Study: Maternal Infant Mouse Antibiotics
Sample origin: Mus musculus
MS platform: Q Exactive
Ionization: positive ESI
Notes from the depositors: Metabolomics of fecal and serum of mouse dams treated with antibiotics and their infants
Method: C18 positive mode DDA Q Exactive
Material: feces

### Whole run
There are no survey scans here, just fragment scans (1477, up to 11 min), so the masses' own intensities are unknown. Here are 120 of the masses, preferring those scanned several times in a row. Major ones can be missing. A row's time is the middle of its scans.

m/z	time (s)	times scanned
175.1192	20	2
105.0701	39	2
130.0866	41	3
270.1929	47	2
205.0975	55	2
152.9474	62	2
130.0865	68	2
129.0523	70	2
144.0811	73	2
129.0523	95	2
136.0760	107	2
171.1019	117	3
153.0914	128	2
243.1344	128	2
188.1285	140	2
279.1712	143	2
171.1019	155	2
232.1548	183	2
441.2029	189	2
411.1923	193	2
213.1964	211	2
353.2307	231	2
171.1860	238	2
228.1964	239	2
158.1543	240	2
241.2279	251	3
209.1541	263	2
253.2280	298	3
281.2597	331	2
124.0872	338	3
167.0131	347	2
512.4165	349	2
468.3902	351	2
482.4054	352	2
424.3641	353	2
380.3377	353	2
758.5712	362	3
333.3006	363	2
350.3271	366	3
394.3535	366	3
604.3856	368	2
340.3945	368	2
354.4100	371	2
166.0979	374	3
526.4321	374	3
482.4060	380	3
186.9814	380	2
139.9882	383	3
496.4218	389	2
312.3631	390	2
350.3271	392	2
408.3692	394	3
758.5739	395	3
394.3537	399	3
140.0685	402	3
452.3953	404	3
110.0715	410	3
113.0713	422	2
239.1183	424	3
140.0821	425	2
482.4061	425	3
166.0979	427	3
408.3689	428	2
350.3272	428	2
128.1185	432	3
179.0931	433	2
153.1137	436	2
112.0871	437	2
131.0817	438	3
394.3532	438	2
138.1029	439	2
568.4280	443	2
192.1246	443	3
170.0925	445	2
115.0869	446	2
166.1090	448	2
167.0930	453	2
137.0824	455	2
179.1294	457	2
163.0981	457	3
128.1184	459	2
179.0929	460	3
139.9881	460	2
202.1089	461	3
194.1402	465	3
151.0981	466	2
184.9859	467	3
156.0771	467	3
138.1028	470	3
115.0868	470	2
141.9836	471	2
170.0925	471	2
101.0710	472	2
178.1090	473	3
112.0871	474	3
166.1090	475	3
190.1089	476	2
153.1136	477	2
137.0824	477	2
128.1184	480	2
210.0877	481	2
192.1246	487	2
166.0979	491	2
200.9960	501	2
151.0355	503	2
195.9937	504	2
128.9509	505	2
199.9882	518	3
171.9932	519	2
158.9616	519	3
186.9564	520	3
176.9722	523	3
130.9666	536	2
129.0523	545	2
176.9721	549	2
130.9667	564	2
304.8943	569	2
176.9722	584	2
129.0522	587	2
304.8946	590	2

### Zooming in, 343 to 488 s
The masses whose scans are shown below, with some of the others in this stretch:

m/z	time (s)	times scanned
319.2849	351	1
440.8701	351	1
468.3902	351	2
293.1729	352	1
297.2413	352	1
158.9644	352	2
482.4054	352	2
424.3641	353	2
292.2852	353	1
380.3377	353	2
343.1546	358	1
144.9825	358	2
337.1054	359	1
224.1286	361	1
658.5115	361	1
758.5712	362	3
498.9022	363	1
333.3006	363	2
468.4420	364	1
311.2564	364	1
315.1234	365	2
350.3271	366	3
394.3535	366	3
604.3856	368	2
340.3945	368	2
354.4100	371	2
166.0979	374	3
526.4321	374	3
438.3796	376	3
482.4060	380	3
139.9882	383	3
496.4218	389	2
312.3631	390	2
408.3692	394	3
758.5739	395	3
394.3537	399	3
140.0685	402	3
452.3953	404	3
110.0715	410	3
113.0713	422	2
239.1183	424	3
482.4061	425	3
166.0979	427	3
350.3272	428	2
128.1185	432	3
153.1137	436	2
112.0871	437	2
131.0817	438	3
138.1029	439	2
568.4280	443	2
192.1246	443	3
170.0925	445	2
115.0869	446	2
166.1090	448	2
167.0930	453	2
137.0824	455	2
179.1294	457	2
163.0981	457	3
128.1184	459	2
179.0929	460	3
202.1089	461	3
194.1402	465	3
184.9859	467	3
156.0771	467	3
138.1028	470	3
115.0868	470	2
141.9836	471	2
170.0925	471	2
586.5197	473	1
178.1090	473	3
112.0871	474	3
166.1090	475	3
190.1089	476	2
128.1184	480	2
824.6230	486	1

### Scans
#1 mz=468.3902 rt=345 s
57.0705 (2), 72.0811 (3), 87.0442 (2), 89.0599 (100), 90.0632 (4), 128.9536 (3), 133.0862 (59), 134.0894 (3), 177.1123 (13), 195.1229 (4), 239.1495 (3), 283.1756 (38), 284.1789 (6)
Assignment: Likely formula C24H50O7 ([M+NH4]+, ion C24H54NO7+). Confidence 0.83.
Ranked candidates for C24H50O7 [M+NH4]+:
  Hexaethylene glycol monododecyl ether, CCCCCCCCCCCCOCCOCCOCCOCCOCCOCCO 0.38
  CCCCCCCCCCC(C)OCCOCCOCCOCCOCCOCCO (in silico) 0.05
  not listed 0.57
Fragment ions:
  m/z 283.1756 C12H27O7+

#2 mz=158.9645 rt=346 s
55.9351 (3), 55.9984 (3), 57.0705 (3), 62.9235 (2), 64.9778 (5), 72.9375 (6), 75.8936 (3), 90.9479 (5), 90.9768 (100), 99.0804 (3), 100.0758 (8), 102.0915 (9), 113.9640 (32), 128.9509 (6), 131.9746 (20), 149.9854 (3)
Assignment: Reads as salt cluster ion. Confidence 0.80.

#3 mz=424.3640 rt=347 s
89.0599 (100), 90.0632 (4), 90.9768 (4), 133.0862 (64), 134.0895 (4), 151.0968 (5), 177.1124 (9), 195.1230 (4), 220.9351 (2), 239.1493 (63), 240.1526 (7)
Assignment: Likely Laureth-5, CCCCCCCCCCCCOCCOCCOCCOCCOCCO or a close isomer (C22H46O6, [M+NH4]+). Confidence 0.78.
Ranked candidates for C22H46O6 [M+NH4]+:
  Laureth-5, CCCCCCCCCCCCOCCOCCOCCOCCOCCO 0.49
  CCCCCCCCCCC(C)OCCOCCOCCOCCOCCO 0.17
  CCCCCCCCCC(CC)OCCOCCOCCOCCOCCO 0.09
  CCCCCCCC(CCCC)OCCOCCOCCOCCOCCO 0.04
  not listed 0.21
Fragment ions:
  m/z 239.1493 C10H23O6+
  m/z 195.1230 C8H19O5+
  m/z 151.0968 C6H15O4+

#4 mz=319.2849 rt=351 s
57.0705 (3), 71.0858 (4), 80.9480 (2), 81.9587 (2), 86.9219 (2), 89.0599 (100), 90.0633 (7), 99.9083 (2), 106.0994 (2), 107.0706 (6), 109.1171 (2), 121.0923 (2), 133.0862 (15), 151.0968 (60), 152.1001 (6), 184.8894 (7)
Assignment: Likely Triethylene Glycol Monododecyl Ether, CCCCCCCCCCCCOCCOCCOCCO or a close isomer (C18H38O4, [M+H]+). Confidence 0.79.
Fragment ions:
  m/z 151.0968 C6H15O4+
  m/z 107.0706 C4H11O3+

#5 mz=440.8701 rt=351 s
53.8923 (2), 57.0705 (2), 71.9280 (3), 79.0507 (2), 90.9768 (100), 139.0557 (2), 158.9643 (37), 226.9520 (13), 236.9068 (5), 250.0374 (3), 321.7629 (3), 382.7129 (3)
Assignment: Reads as inorganic or metal-containing ion. Confidence 0.80.

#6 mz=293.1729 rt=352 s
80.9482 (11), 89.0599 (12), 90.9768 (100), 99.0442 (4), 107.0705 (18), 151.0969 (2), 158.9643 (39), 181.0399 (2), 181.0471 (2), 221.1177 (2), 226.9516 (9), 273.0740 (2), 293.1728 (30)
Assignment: Reads as inorganic or metal-containing ion. Confidence 0.80.

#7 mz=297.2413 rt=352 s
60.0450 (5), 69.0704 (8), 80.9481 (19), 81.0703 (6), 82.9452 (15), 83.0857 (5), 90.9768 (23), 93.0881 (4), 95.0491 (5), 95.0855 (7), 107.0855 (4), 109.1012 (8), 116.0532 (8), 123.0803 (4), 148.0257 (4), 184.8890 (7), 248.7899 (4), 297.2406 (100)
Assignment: Ion formula probably C16H34NaO3+. This ion alone may not settle the call.

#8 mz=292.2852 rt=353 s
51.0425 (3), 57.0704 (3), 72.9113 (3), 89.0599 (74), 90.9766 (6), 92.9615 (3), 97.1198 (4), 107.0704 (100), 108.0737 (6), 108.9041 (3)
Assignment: Tentatively 2-(2-dodecoxyethoxy)ethanol, CCCCCCCCCCCCOCCOCCO or a related isomer (C16H34O3, [M+NH4]+). Confidence 0.60.
Fragment ions:
  m/z 107.0704 C4H11O3+

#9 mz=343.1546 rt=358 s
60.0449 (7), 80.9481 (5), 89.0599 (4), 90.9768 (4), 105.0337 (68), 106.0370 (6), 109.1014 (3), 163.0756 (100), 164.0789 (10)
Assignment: Tentatively Di(propylene glycol) dibenzoate, CC(COCC(C)OC(=O)c1ccccc1)OC(=O)c1ccccc1 (C20H22O5, [M+H]+). This scan alone may not settle the call. Confidence 0.52.
Ranked candidates for C20H22O5 [M+H]+:
  Di(propylene glycol) dibenzoate, CC(COCC(C)OC(=O)c1ccccc1)OC(=O)c1ccccc1 0.52
  1-(1-benzoyloxypropoxy)propyl benzoate, CCC(OC(=O)c1ccccc1)OC(CC)OC(=O)c1ccccc1 0.14
  2-(2-benzoyloxypropoxy)propyl benzoate, CC(COC(=O)c1ccccc1)OCC(C)OC(=O)c1ccccc1 0.09
  3-(3-benzoyloxypropoxy)propyl benzoate, O=C(OCCCOCCCOC(=O)c1ccccc1)c1ccccc1 0.05
  2-(1-benzoyloxypropan-2-yloxy)propyl benzoate, CC(COC(=O)c1ccccc1)OC(C)COC(=O)c1ccccc1 0.04
  not listed 0.16
Fragment ions:
  m/z 163.0756 C10H11O2+
  m/z 105.0337 C7H5O+

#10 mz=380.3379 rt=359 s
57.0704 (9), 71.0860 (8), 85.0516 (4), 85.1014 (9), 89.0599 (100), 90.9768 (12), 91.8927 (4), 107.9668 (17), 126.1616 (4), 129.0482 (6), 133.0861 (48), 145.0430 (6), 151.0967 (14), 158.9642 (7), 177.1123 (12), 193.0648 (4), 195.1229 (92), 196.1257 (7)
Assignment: Tentatively 3,6,9,12-Tetraoxatetracosan-1-ol, CCCCCCCCCCCCOCCOCCOCCOCCO or a related isomer (C20H42O5, [M+NH4]+). Confidence 0.68. Class: Organooxygen compounds.
Fragment ions:
  m/z 195.1229 C8H19O5+
  m/z 151.0967 C6H15O4+
  m/z 85.1014 C6H13+
  m/z 71.0860 C5H11+
  m/z 57.0704 C4H9+

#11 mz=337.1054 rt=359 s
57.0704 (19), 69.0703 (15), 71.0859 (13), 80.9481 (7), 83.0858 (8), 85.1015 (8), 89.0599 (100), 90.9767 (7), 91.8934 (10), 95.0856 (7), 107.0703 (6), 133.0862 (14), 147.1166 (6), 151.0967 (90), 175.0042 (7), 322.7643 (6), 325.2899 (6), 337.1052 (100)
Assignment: Likely Diethylene glycol dibenzoate, O=C(OCCOCCOC(=O)c1ccccc1)c1ccccc1 (C18H18O5, [M+Na]+). This ion alone may not settle the call. Confidence 0.79.
Fragment ions:
  m/z 337.1052 precursor
  m/z 147.1166 C11H15+
  m/z 107.0703 C4H11O3+
  m/z 95.0856 C7H11+
  m/z 85.1015 C6H13+
  m/z 83.0858 C6H11+
  m/z 71.0859 C5H11+
  m/z 69.0703 C5H9+
  m/z 57.0704 C4H9+

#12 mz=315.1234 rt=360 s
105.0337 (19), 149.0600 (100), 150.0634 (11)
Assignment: Likely Diethylene glycol dibenzoate, O=C(OCCOCCOC(=O)c1ccccc1)c1ccccc1 (C18H18O5, [M+H]+). Confidence 0.84.
Ranked candidates for C18H18O5 [M+H]+:
  Diethylene glycol dibenzoate, O=C(OCCOCCOC(=O)c1ccccc1)c1ccccc1 0.84
  not listed 0.16
Fragment ions:
  m/z 149.0600 C9H9O2+
  m/z 105.0337 C7H5O+ benzoyl

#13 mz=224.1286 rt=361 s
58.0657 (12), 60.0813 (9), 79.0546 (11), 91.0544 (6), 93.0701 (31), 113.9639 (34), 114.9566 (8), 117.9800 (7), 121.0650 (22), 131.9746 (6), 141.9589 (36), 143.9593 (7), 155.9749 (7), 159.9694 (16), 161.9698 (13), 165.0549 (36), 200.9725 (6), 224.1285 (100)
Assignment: Composition C12H18NO3+; not identified further.

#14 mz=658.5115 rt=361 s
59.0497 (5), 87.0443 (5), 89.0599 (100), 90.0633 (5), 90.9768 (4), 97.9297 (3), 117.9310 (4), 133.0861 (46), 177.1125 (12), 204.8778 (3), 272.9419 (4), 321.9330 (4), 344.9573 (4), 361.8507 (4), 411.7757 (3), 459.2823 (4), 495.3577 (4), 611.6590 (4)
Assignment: Likely formula C33H68O11 ([M+NH4]+, ion C33H72NO11+). This scan alone may not settle the call. Confidence 0.71.
Ranked candidates for C33H68O11 [M+NH4]+:
  C13-Alcohol-10-ethoxylate, CCCCCCCCCCCCCOCCOCCOCCOCCOCCOCCOCCOCCOCCOCCO 0.16
  not listed 0.84
Fragment ions:
  m/z 177.1125 C8H17O4+
  m/z 133.0861 C6H13O3+
  m/z 89.0599 C4H9O2+
  m/z 87.0443 C4H7O2+
  m/z 59.0497 C3H7O+

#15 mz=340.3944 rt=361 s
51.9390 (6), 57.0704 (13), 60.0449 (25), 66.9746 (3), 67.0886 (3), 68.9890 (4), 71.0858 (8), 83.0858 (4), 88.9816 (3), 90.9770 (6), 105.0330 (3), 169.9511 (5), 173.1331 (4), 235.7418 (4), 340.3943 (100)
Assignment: By mass alone: 83.0858 C6H11+, 71.0858 C5H11+, 60.0449 C2H6NO+, 57.0704 C4H9+. No formula scored well. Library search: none.

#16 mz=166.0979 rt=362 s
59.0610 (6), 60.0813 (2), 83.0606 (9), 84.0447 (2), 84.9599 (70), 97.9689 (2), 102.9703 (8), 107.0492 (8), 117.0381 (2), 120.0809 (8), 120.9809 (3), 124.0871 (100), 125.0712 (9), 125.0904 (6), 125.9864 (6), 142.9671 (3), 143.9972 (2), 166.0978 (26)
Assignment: Likely formula C8H11N3O ([M+H]+, ion C8H12N3O+). Confidence 0.77.
Fragment ions:
  m/z 166.0978 precursor
  m/z 125.0712 C6H9N2O+ (loss of C2H3N)
  m/z 124.0871 C6H10N3+ (loss of C2H2O)
  m/z 107.0492 C7H7O+ (loss of CH5N3)
  m/z 83.0606 C4H7N2+ (loss of C4H5NO)
  m/z 59.0610 C2H7N2+

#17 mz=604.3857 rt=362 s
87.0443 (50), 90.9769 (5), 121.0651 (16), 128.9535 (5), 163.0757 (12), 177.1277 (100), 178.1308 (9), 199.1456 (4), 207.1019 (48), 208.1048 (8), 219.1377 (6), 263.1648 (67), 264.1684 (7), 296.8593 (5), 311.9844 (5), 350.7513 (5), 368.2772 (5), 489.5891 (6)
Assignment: Likely Cc1cc(CCC(=O)OCCOCCOCCOC(=O)CCc2cc(C)c(O)c(C(C)(C)C)c2)cc(C(C)(C)C)c1O (C34H50O8, [M+NH4]+). Confidence 0.85.
Ranked candidates for C34H50O8 [M+NH4]+:
  Cc1cc(CCC(=O)OCCOCCOCCOC(=O)CCc2cc(C)c(O)c(C(C)(C)C)c2)cc(C(C)(C)C)c1O 0.85
  not listed 0.15
Fragment ions:
  m/z 263.1648 C16H23O3+
  m/z 219.1377 C14H19O2+
  m/z 207.1019 C12H15O3+
  m/z 177.1277 C12H17O+
  m/z 163.0757 C10H11O2+
  m/z 121.0651 C8H9O+
  m/z 87.0443 C4H7O2+

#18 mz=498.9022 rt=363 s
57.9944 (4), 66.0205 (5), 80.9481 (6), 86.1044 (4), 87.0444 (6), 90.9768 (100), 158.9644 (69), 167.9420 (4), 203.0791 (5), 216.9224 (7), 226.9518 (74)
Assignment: Reads as salt cluster ion. Confidence 0.96.

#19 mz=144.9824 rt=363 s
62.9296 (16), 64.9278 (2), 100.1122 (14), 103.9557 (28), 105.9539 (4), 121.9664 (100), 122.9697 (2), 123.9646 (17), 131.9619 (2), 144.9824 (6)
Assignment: Reads as inorganic or metal-containing ion. Confidence 0.80.

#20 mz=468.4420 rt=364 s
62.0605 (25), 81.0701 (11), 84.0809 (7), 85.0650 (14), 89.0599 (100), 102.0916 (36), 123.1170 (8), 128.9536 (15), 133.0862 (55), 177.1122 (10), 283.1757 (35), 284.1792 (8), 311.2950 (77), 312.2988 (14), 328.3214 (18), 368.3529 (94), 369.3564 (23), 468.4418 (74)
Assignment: Tentatively CCCCCCCCCCCCCCCCCC(=O)OCCN1C(C)(C)CC(O)CC1(C)C or a related isomer (C29H57NO3, [M+H]+). Confidence 0.51.
Ranked candidates for C29H57NO3 [M+H]+:
  CCCCCCCCCCCCCCCCCC(=O)OCCN1C(C)(C)CC(O)CC1(C)C 0.39
  not listed 0.61
Fragment ions:
  m/z 468.4418 precursor
  m/z 368.3529 C23H46NO2+
  m/z 328.3214 C20H42NO2+
  m/z 311.2950 C20H39O2+
  m/z 123.1170 C9H15+
  m/z 102.0916 C5H12NO+
  m/z 85.0650 C5H9O+
  m/z 84.0809 C5H10N+
  m/z 81.0701 C6H9+
  m/z 62.0605 C2H8NO+

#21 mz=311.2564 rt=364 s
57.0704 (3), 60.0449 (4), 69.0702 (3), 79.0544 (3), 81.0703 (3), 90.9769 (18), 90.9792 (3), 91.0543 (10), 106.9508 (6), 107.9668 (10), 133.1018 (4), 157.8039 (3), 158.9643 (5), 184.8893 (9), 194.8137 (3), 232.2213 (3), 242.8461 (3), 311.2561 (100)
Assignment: Composition C17H36NaO3+; not identified further. This ion alone may not settle the call.

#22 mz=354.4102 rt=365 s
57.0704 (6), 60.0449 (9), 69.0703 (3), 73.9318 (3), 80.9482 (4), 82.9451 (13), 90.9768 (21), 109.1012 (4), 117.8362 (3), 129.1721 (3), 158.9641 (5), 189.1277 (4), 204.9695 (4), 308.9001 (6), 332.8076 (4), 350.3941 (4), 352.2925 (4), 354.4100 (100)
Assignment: Ion formula probably C24H52N+. This scan alone may not settle the call.

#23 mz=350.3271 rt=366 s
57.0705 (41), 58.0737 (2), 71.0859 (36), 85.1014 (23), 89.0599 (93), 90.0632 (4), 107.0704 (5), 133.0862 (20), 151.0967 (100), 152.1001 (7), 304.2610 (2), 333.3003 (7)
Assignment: Tentatively 2-[2-(2-tridecoxyethoxy)ethoxy]ethanol, CCCCCCCCCCCCCOCCOCCOCCO or a related isomer (C19H40O4, [M+NH4]+). Confidence 0.59.
Fragment ions:
  m/z 333.3003 C19H41O4+ (loss of NH3)
  m/z 151.0967 C6H15O4+
  m/z 107.0704 C4H11O3+
  m/z 85.1014 C6H13+
  m/z 71.0859 C5H11+
  m/z 57.0705 C4H9+

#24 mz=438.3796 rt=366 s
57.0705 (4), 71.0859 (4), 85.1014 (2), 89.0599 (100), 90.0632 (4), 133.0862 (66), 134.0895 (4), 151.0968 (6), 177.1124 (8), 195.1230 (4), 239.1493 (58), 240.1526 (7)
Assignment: Likely formula C23H48O6 ([M+NH4]+, ion C23H52NO6+). Confidence 0.89. Class: Organooxygen compounds.
Ranked candidates for C23H48O6 [M+NH4]+:
  2-[2-[2-[2-(2-tridecoxyethoxy)ethoxy]ethoxy]ethoxy]ethanol, CCCCCCCCCCCCCOCCOCCOCCOCCOCCO 0.20
  CCCCCCCCCCCC(C)OCCOCCOCCOCCOCCO (in silico) 0.11
  not listed 0.69
Fragment ions:
  m/z 239.1493 C10H23O6+
  m/z 151.0968 C6H15O4+
  m/z 71.0859 C5H11+
  m/z 57.0705 C4H9+

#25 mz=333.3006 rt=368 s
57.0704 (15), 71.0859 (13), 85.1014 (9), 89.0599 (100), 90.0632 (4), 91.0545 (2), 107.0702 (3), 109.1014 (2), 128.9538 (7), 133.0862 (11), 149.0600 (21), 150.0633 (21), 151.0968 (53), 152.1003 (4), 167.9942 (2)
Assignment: Appears at about the same time as scan 23, and together they fit one molecule, C19H40O4, as [M+NH4]+ there and [M+H]+ here. Tentatively 2-[2-(2-tridecoxyethoxy)ethoxy]ethanol, CCCCCCCCCCCCCOCCOCCOCCO or a related isomer (C19H40O4, [M+H]+). Confidence 0.67. Class: Organooxygen compounds.
Fragment ions:
  m/z 151.0968 C6H15O4+
  m/z 85.1014 C6H13+
  m/z 71.0859 C5H11+
  m/z 57.0704 C4H9+

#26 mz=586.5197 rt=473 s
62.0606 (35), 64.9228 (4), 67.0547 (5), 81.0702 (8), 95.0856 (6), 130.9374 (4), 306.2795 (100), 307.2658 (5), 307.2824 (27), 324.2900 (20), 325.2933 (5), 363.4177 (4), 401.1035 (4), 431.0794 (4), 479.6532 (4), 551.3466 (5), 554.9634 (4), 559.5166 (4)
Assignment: Tentatively the lipid Cer 36:2;O2 (C36H69NO3, [M+Na]+). This ion alone may not settle the call. Confidence 0.62.
Fragment ions:
  m/z 324.2900 C20H38NO2+
  m/z 306.2795 C20H36NO+
  m/z 95.0856 C7H11+
  m/z 81.0702 C6H9+
  m/z 67.0547 C5H7+
  m/z 62.0606 C2H8NO+

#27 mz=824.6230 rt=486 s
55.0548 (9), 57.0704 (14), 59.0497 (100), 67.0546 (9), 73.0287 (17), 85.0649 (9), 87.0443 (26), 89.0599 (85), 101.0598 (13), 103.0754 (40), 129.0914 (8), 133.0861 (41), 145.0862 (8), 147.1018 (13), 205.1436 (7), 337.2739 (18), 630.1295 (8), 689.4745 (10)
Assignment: By mass alone: 147.1018 C7H15O3+, 145.0862 C7H13O3+, 133.0861 C6H13O3+, 129.0914 C7H13O2+, 103.0754 C5H11O2+, 101.0598 C5H9O2+, 89.0599 C4H9O2+, 87.0443 C4H7O2+, 85.0649 C5H9O+, 73.0287 C3H5O2+, 67.0546 C5H7+, 59.0497 C3H7O+, 57.0704 C4H9+. Commonly read as 133.0861 (polyethylene glycol unit), 89.0599 (polyethylene glycol unit), though other structures fit. No formula scored well. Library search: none.

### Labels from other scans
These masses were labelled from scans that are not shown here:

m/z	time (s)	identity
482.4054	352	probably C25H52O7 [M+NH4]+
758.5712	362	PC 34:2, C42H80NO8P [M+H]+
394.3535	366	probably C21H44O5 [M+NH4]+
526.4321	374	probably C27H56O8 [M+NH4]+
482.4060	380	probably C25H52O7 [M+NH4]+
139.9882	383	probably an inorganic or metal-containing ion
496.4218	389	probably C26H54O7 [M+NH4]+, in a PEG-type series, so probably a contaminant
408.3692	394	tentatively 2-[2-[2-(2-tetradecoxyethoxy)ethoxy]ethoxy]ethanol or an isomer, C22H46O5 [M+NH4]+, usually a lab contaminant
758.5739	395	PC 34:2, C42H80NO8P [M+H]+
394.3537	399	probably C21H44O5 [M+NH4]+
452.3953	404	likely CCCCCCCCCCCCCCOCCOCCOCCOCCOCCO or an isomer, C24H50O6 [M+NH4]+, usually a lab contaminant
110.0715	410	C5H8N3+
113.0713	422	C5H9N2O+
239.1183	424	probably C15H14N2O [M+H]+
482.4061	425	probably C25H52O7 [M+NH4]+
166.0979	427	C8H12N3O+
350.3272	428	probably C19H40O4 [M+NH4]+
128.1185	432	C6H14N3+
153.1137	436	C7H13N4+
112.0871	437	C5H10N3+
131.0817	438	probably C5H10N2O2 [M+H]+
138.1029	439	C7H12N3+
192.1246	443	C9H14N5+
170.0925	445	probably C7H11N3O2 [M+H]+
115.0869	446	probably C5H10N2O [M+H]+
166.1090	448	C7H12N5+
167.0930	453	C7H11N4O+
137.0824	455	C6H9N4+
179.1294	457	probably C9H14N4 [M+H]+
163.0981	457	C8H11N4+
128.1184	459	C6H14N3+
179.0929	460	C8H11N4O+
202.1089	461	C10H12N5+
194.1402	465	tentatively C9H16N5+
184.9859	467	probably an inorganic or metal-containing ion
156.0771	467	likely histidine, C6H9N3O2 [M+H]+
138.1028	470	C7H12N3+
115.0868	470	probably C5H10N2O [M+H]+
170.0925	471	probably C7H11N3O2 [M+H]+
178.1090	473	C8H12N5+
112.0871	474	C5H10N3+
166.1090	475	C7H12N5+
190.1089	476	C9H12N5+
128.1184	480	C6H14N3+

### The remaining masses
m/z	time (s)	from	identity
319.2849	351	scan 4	likely Triethylene Glycol Monododecyl Ether or an isomer, C18H38O4 [M+H]+, usually a lab contaminant
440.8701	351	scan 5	probably an inorganic or metal-containing ion
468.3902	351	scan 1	probably C24H50O7 [M+NH4]+, in a PEG-type series, so probably a contaminant
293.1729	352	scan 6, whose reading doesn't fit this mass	no label
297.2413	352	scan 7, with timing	probably [M+Na]+ of the molecule that gives 292.2852 (tentatively 2-(2-dodecoxyethoxy)ethanol or an isomer), usually a lab contaminant
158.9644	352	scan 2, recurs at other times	probably a salt cluster ion (perhaps background, or a peak's tail)
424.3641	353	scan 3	likely Laureth-5 or an isomer, C22H46O6 [M+NH4]+, usually a lab contaminant
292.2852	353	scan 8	tentatively 2-(2-dodecoxyethoxy)ethanol or an isomer, C16H34O3 [M+NH4]+, usually a lab contaminant
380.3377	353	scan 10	tentatively 3,6,9,12-Tetraoxatetracosan-1-ol or an isomer, C20H42O5 [M+NH4]+, usually a lab contaminant
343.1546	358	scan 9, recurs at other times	tentatively Di(propylene glycol) dibenzoate, C20H22O5 [M+H]+, usually a lab contaminant (perhaps background, or a peak's tail)
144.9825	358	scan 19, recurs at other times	probably an inorganic or metal-containing ion (perhaps background, or a peak's tail)
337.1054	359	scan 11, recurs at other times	likely Diethylene glycol dibenzoate, C18H18O5 [M+Na]+, usually a lab contaminant (perhaps background, or a peak's tail)
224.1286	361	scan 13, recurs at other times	probably C12H18NO3+ (perhaps background, or a peak's tail)
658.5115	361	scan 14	probably C33H68O11 [M+NH4]+
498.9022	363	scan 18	probably a salt cluster ion
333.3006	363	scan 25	tentatively 2-[2-(2-tridecoxyethoxy)ethoxy]ethanol or an isomer, C19H40O4 [M+H]+, usually a lab contaminant
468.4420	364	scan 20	tentatively CCCCCCCCCCCCCCCCCC(=O)OCCN1C(C)(C)CC(O)CC1(C)C or an isomer, C29H57NO3 [M+H]+, usually a lab contaminant
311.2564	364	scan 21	probably C17H36NaO3+
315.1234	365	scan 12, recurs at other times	likely Diethylene glycol dibenzoate, C18H18O5 [M+H]+, usually a lab contaminant (perhaps background, or a peak's tail)
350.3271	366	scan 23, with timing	probably [M+NH4]+ of the molecule that gives 333.3006 (tentatively 2-[2-(2-tridecoxyethoxy)ethoxy]ethanol or an isomer), usually a lab contaminant
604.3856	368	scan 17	likely Cc1cc(CCC(=O)OCCOCCOCCOC(=O)CCc2cc(C)c(O)c(C(C)(C)C)c2)cc(C(C)(C)C)c1O, C34H50O8 [M+NH4]+, usually a lab contaminant
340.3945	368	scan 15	no label
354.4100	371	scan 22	tentatively C24H52N+
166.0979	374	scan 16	probably C8H11N3O [M+H]+
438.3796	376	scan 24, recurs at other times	probably C23H48O6 [M+NH4]+ (perhaps background, or a peak's tail)
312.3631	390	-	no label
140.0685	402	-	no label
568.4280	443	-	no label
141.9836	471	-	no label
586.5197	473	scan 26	tentatively Cer 36:2;O2, C36H69NO3 [M+Na]+
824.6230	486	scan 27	no label

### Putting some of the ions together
- At 353 s, 2 masses probably come from one molecule, tentatively 2-(2-dodecoxyethoxy)ethanol or an isomer (C16H34O3), usually a lab contaminant: 292.2852 [M+NH4]+ and 297.2413 [M+Na]+.
- At 363 s, 2 masses probably come from one molecule, tentatively 2-[2-(2-tridecoxyethoxy)ethoxy]ethanol or an isomer (C19H40O4), usually a lab contaminant: 333.3006 [M+H]+ and 350.3271 [M+NH4]+.